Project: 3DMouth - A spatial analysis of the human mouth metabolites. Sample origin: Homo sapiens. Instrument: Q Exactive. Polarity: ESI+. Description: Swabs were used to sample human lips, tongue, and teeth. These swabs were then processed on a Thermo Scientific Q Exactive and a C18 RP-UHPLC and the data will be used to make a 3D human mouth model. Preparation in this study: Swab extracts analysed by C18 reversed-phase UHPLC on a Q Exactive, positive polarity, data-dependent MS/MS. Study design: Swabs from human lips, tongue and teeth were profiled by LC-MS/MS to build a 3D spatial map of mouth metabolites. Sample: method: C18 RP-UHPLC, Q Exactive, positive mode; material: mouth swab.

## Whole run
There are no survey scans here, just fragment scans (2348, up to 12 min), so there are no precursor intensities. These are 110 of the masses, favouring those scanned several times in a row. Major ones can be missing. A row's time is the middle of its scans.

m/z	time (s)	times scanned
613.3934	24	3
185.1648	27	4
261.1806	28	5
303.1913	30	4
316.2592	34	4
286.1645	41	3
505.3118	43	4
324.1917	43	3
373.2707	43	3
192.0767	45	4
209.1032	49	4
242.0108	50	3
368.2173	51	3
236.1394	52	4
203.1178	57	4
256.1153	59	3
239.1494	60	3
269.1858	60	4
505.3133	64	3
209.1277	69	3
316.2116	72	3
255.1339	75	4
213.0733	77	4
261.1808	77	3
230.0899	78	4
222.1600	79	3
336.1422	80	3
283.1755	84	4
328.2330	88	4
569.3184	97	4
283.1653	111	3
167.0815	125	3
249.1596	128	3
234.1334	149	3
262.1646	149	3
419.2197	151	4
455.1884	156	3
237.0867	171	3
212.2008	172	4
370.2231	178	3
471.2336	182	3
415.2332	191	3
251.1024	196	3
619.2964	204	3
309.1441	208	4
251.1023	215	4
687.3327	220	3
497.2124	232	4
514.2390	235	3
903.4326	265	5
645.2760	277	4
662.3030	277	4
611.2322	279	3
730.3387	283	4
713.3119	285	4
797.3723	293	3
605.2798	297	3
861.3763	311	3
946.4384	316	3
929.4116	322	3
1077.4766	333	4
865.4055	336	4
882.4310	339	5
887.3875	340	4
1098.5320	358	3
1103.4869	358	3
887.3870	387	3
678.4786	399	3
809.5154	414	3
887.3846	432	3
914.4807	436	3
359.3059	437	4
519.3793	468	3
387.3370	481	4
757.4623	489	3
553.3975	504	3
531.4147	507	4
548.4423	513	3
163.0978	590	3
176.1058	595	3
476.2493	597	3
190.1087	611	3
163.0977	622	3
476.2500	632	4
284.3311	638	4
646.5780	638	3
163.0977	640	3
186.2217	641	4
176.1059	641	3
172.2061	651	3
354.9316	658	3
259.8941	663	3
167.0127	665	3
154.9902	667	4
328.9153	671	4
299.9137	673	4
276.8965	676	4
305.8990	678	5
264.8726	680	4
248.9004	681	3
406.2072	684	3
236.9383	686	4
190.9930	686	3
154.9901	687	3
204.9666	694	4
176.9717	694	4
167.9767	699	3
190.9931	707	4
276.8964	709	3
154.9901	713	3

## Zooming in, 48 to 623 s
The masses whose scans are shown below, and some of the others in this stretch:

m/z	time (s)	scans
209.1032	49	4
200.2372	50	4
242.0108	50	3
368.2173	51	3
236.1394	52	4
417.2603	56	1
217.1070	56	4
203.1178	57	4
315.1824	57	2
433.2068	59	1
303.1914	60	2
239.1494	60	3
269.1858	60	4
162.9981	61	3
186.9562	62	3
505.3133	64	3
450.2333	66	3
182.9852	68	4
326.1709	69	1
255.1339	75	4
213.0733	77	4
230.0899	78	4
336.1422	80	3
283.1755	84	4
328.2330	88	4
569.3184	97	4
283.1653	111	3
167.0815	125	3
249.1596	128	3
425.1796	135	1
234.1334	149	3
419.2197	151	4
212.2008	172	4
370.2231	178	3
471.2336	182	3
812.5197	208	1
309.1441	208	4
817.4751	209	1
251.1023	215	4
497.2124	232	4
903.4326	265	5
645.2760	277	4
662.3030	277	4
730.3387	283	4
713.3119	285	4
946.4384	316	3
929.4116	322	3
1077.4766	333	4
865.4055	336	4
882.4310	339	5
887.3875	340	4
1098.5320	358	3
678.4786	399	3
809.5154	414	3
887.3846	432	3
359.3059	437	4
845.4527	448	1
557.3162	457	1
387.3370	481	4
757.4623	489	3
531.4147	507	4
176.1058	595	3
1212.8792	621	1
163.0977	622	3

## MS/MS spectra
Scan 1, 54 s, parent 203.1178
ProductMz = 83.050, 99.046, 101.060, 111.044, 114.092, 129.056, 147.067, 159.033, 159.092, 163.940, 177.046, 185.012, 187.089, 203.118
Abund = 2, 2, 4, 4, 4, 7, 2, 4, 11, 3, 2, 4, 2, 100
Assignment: Tentative composition C12H15N2O+. Estimated probability 0.76.
Assigned peaks: 203.118 C12H15N2O+ (precursor); 187.089 C11H11N2O+ (loss of CH4); 159.092 C10H11N2+ (loss of C2H4O); 114.092 C6H12NO+ (loss of C6H3N); 83.050 C5H7O+ (loss of C7H8N2)

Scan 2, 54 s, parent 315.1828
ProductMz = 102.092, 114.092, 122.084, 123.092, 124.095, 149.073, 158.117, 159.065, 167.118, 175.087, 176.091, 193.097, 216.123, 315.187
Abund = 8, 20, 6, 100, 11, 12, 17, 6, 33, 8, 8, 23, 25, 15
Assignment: Tentative formulas, best first: C17H23N4O2+ 0.16.

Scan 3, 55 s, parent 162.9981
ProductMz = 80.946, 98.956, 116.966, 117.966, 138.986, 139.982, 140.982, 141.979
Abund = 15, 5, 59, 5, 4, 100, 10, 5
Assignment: Reads as inorganic or metal-containing ion. Estimated probability 0.80.

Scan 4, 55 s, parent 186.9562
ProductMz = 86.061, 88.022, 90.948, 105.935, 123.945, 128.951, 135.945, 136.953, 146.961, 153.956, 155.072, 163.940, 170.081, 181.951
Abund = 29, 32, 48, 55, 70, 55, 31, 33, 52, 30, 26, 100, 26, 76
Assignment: Reads as inorganic or metal-containing ion. Estimated probability 0.80.

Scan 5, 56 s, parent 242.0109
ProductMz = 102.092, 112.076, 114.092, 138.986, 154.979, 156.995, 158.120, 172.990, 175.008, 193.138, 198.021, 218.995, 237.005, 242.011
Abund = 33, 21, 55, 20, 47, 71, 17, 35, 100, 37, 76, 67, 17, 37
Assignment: Likely iron adduct ion: FeC8H12NO4+. Estimated probability 0.91.

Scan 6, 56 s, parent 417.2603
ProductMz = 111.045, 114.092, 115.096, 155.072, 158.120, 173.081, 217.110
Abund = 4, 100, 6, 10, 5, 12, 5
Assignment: Tentative formulas, best first: C20H37N2O7+ 0.17.

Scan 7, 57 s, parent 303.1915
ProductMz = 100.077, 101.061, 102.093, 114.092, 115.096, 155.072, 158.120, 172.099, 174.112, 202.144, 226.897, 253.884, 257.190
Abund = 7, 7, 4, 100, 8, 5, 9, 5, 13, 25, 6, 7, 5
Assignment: Tentative formulas, best first: C14H27N2O5+ 0.41.

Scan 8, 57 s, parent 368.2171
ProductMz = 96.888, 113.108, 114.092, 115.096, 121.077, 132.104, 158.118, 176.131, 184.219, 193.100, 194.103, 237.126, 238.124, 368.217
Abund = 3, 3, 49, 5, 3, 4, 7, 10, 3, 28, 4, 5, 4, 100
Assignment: Tentative composition C18H30N3O5+. Estimated probability 0.59.
Assigned peaks: 368.217 C18H30N3O5+ (precursor); 238.124 C16H16NO+; 193.100 C15H13+; 158.118 C8H16NO2+; 132.104 C6H14NO2+; 121.077 C7H9N2+; 114.092 C6H12NO+; 113.108 C6H13N2+

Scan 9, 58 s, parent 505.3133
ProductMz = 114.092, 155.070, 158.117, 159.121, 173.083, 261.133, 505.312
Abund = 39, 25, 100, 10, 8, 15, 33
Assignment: Tentative composition C24H45N2O9+. Estimated probability 0.50.
Assigned peaks: 505.312 C24H45N2O9+ (precursor); 261.133 C12H21O6+; 158.117 C8H16NO2+; 114.092 C6H12NO+

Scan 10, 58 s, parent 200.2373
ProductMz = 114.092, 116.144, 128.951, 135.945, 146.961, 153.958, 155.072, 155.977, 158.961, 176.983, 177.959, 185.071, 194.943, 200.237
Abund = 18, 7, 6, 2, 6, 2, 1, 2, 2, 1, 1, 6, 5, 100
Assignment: Tentative composition C13H30N+.

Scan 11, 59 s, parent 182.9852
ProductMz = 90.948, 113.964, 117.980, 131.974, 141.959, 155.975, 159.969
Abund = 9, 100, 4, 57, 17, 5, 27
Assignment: Reads as inorganic or metal-containing ion. Estimated probability 0.80.

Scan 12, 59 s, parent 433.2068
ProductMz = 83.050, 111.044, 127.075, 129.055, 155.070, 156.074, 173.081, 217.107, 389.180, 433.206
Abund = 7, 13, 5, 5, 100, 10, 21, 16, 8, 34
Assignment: Tentatively 1,4,7,14,17,20-hexaoxacyclohexacosane-8,13,21,26-tetrone, O=C1CCCCC(=O)OCCOCCOC(=O)CCCCC(=O)OCCOCCO1 (C20H32O10, [M+H]+). Estimated probability 0.67. Likely class: Carboxylic acids and derivatives.
Ranked candidates for C20H32O10 [M+H]+: 67% 1,4,7,14,17,20-hexaoxacyclohexacosane-8,13,21,26-tetrone, O=C1CCCCC(=O)OCCOCCOC(=O)CCCCC(=O)OCCOCCO1; 33% none of these
Assigned peaks: 433.206 C20H33O10+ (precursor); 389.180 C18H29O9+ (loss of C2H4O); 217.107 C10H17O5+; 129.055 C6H9O3+; 127.075 C7H11O2+; 111.044 C6H7O2+; 83.050 C5H7O+

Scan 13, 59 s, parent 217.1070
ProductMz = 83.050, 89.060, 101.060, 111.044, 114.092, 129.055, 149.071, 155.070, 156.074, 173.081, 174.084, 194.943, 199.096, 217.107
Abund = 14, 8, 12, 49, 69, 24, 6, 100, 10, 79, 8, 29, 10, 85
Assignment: Tentative composition C10H17O5+. Estimated probability 0.78. Likely class: Carboxylic acids and derivatives.
Assigned peaks: 217.107 C10H17O5+ (precursor); 199.096 C10H15O4+ (loss of H2O); 129.055 C6H9O3+ (loss of C4H8O2); 111.044 C6H7O2+ (loss of C4H10O3); 101.060 C5H9O2+ (loss of C5H8O3); 89.060 C4H9O2+ (loss of C6H8O3); 83.050 C5H7O+ (loss of C5H10O4)

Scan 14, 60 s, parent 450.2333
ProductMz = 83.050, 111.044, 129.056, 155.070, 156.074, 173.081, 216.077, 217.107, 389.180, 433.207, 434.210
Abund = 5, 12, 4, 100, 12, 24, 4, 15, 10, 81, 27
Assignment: [M+NH4]+ of C20H32O10, probably 1,4,7,14,17,20-hexaoxacyclohexacosane-8,13,21,26-tetrone, O=C1CCCCC(=O)OCCOCCOC(=O)CCCCC(=O)OCCOCCO1. Estimated probability 0.74. Likely class: Carboxylic acids and derivatives.
Ranked candidates for C20H32O10 [M+NH4]+: 74% 1,4,7,14,17,20-hexaoxacyclohexacosane-8,13,21,26-tetrone, O=C1CCCCC(=O)OCCOCCOC(=O)CCCCC(=O)OCCOCCO1; 26% none of these
Assigned peaks: 433.207 C20H33O10+ (loss of NH3); 389.180 C18H29O9+ (loss of C2H7NO); 217.107 C10H17O5+; 129.056 C6H9O3+; 111.044 C6H7O2+; 83.050 C5H7O+

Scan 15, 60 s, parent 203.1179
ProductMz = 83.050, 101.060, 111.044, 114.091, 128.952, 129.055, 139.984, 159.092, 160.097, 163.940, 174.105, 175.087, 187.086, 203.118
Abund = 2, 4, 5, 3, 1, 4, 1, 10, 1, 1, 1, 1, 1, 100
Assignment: Tentative composition C12H15N2O+.

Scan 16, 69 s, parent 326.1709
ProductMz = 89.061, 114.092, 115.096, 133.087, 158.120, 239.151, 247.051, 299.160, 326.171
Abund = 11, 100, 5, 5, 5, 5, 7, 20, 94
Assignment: Losses from the precursor: HCN to 299.160. Fragments with one fitting formula: 89.061 C4H9O2+. Tentative formulas, best first: C15H24N3O5+ 0.30.

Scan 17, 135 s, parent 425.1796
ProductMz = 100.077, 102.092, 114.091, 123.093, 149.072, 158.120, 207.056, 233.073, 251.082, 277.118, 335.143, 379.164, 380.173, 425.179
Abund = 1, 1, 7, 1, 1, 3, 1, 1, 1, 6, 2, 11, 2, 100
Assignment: Fragments with one fitting formula: 158.120 C8H16NO2+, 123.093 C7H11N2+, 100.077 C5H10NO+.

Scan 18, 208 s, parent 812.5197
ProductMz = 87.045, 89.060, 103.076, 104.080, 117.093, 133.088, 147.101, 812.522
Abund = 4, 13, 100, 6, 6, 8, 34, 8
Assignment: Tentatively COCCOCCOCCOCCOCCOCCOCCOCCOCCOCCOCCOCCOCCOCCOCCOCCOCCOC (C36H74O18, [M+NH4]+). Estimated probability 0.58. Likely class: Organooxygen compounds.
Ranked candidates for C36H74O18 [M+NH4]+: 58% COCCOCCOCCOCCOCCOCCOCCOCCOCCOCCOCCOCCOCCOCCOCCOCCOCCOC; 5% COCCOCCOCCOCCOCCOCC(COCCOCCOCCOCCOCCOC)OCCOCCOCCOCCOCCOC; 37% none of these
Assigned peaks: 812.522 C36H78NO18+ (precursor); 147.101 C7H15O3+; 133.088 C6H13O3+; 117.093 C6H13O2+; 103.076 C5H11O2+; 89.060 C4H9O2+; 87.045 C4H7O2+

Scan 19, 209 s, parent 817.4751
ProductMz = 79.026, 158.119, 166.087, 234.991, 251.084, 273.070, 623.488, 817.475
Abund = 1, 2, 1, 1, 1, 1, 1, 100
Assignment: Appears at about the same time as scan 18, and the two masses fit one molecule, C36H74O18, as [M+NH4]+ there and [M+Na]+ here. The ion is then C36H74NaO18+.

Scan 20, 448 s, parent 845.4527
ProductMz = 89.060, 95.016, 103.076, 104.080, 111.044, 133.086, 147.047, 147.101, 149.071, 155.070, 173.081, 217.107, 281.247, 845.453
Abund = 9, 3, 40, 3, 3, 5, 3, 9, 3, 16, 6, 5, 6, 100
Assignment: Fragments with one fitting formula: 89.060 C4H9O2+. Often a marker: 89.060 (polyethylene glycol unit); isomers are possible.

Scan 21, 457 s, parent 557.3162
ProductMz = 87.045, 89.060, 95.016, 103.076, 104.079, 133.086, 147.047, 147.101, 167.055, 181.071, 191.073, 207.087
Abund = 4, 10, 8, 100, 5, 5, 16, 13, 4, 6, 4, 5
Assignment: Fragments with one fitting formula: 89.060 C4H9O2+. Tentative formulas, best first: C29H49O8S+ 0.13.

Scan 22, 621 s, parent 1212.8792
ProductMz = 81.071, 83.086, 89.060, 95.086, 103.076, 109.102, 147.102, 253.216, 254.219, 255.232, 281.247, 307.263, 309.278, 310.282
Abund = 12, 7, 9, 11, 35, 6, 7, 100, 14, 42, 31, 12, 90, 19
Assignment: Fragments with one fitting formula: 95.086 C7H11+, 89.060 C4H9O2+, 83.086 C6H11+, 81.071 C6H9+.

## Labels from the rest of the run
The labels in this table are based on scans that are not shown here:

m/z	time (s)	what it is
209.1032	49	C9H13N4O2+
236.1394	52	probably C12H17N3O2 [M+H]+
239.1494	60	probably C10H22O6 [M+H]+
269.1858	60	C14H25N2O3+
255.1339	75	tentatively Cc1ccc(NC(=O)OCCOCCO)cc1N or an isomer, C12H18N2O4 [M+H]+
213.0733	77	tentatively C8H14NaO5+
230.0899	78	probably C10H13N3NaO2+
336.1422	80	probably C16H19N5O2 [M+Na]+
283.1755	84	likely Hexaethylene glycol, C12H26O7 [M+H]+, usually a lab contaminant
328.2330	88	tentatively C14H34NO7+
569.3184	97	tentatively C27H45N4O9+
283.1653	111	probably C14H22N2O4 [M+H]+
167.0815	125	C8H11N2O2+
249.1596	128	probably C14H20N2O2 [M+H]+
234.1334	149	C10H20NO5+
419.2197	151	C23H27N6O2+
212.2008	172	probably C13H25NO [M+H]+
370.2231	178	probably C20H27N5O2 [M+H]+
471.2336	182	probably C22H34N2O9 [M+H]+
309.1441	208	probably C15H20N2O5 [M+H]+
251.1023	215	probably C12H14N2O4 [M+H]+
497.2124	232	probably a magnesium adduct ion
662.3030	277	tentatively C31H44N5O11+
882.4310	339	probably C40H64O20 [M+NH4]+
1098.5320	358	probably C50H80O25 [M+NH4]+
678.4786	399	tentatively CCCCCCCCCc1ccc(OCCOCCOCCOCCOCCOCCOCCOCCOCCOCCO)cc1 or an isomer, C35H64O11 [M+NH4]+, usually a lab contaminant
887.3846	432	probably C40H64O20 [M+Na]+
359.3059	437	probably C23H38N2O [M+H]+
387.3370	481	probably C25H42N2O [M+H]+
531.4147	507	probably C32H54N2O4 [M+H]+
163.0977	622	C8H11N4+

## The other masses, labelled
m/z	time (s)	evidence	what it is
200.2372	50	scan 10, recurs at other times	tentatively C13H30N+ (perhaps background, or a peak's tail)
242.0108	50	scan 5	probably an iron adduct ion
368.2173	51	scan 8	tentatively C18H30N3O5+
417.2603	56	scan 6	no label
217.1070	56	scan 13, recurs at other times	tentatively C10H17O5+ (perhaps background, or a peak's tail)
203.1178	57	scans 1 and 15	tentatively C12H15N2O+
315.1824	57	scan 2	no label
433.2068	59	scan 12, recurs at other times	tentatively 1,4,7,14,17,20-hexaoxacyclohexacosane-8,13,21,26-tetrone, C20H32O10 [M+H]+, usually a lab contaminant (perhaps background, or a peak's tail)
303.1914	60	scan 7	no label
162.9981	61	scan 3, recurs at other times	probably an inorganic or metal-containing ion (perhaps background, or a peak's tail)
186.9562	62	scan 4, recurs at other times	probably an inorganic or metal-containing ion (perhaps background, or a peak's tail)
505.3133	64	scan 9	tentatively C24H45N2O9+
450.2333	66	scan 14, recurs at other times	likely 1,4,7,14,17,20-hexaoxacyclohexacosane-8,13,21,26-tetrone, C20H32O10 [M+NH4]+, usually a lab contaminant (perhaps background, or a peak's tail)
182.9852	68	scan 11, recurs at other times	probably an inorganic or metal-containing ion (perhaps background, or a peak's tail)
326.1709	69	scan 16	no label
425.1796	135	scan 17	no label
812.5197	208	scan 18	tentatively COCCOCCOCCOCCOCCOCCOCCOCCOCCOCCOCCOCCOCCOCCOCCOCCOCCOC, C36H74O18 [M+NH4]+, usually a lab contaminant
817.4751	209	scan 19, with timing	probably [M+Na]+ of the molecule that gives 812.5197 (C36H74O18), usually a lab contaminant
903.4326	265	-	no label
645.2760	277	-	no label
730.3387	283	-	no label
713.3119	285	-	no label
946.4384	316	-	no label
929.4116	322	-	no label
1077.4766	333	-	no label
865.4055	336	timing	probably [M+H]+ of the molecule that gives 882.4310 (C40H64O20)
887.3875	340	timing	probably [M+Na]+ of the molecule that gives 882.4310 (C40H64O20)
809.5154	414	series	probably a PEG-type polymer or detergent, one of a series with steps of C2H4O
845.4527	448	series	probably a PEG-type polymer or detergent, one of a series with steps of C2H4O
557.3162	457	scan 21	no label
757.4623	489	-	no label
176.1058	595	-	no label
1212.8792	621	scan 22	no label

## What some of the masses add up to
- At 208 s, 2 masses probably come from one molecule, tentatively COCCOCCOCCOCCOCCOCCOCCOCCOCCOCCOCCOCCOCCOCCOCCOCCOCCOC (C36H74O18), usually a lab contaminant: 812.5197 [M+NH4]+ and 817.4751 [M+Na]+.
- At 339 s, 3 masses probably come from one molecule, C40H64O20: 882.4310 [M+NH4]+, 865.4055 [M+H]+ and 887.3875 [M+Na]+.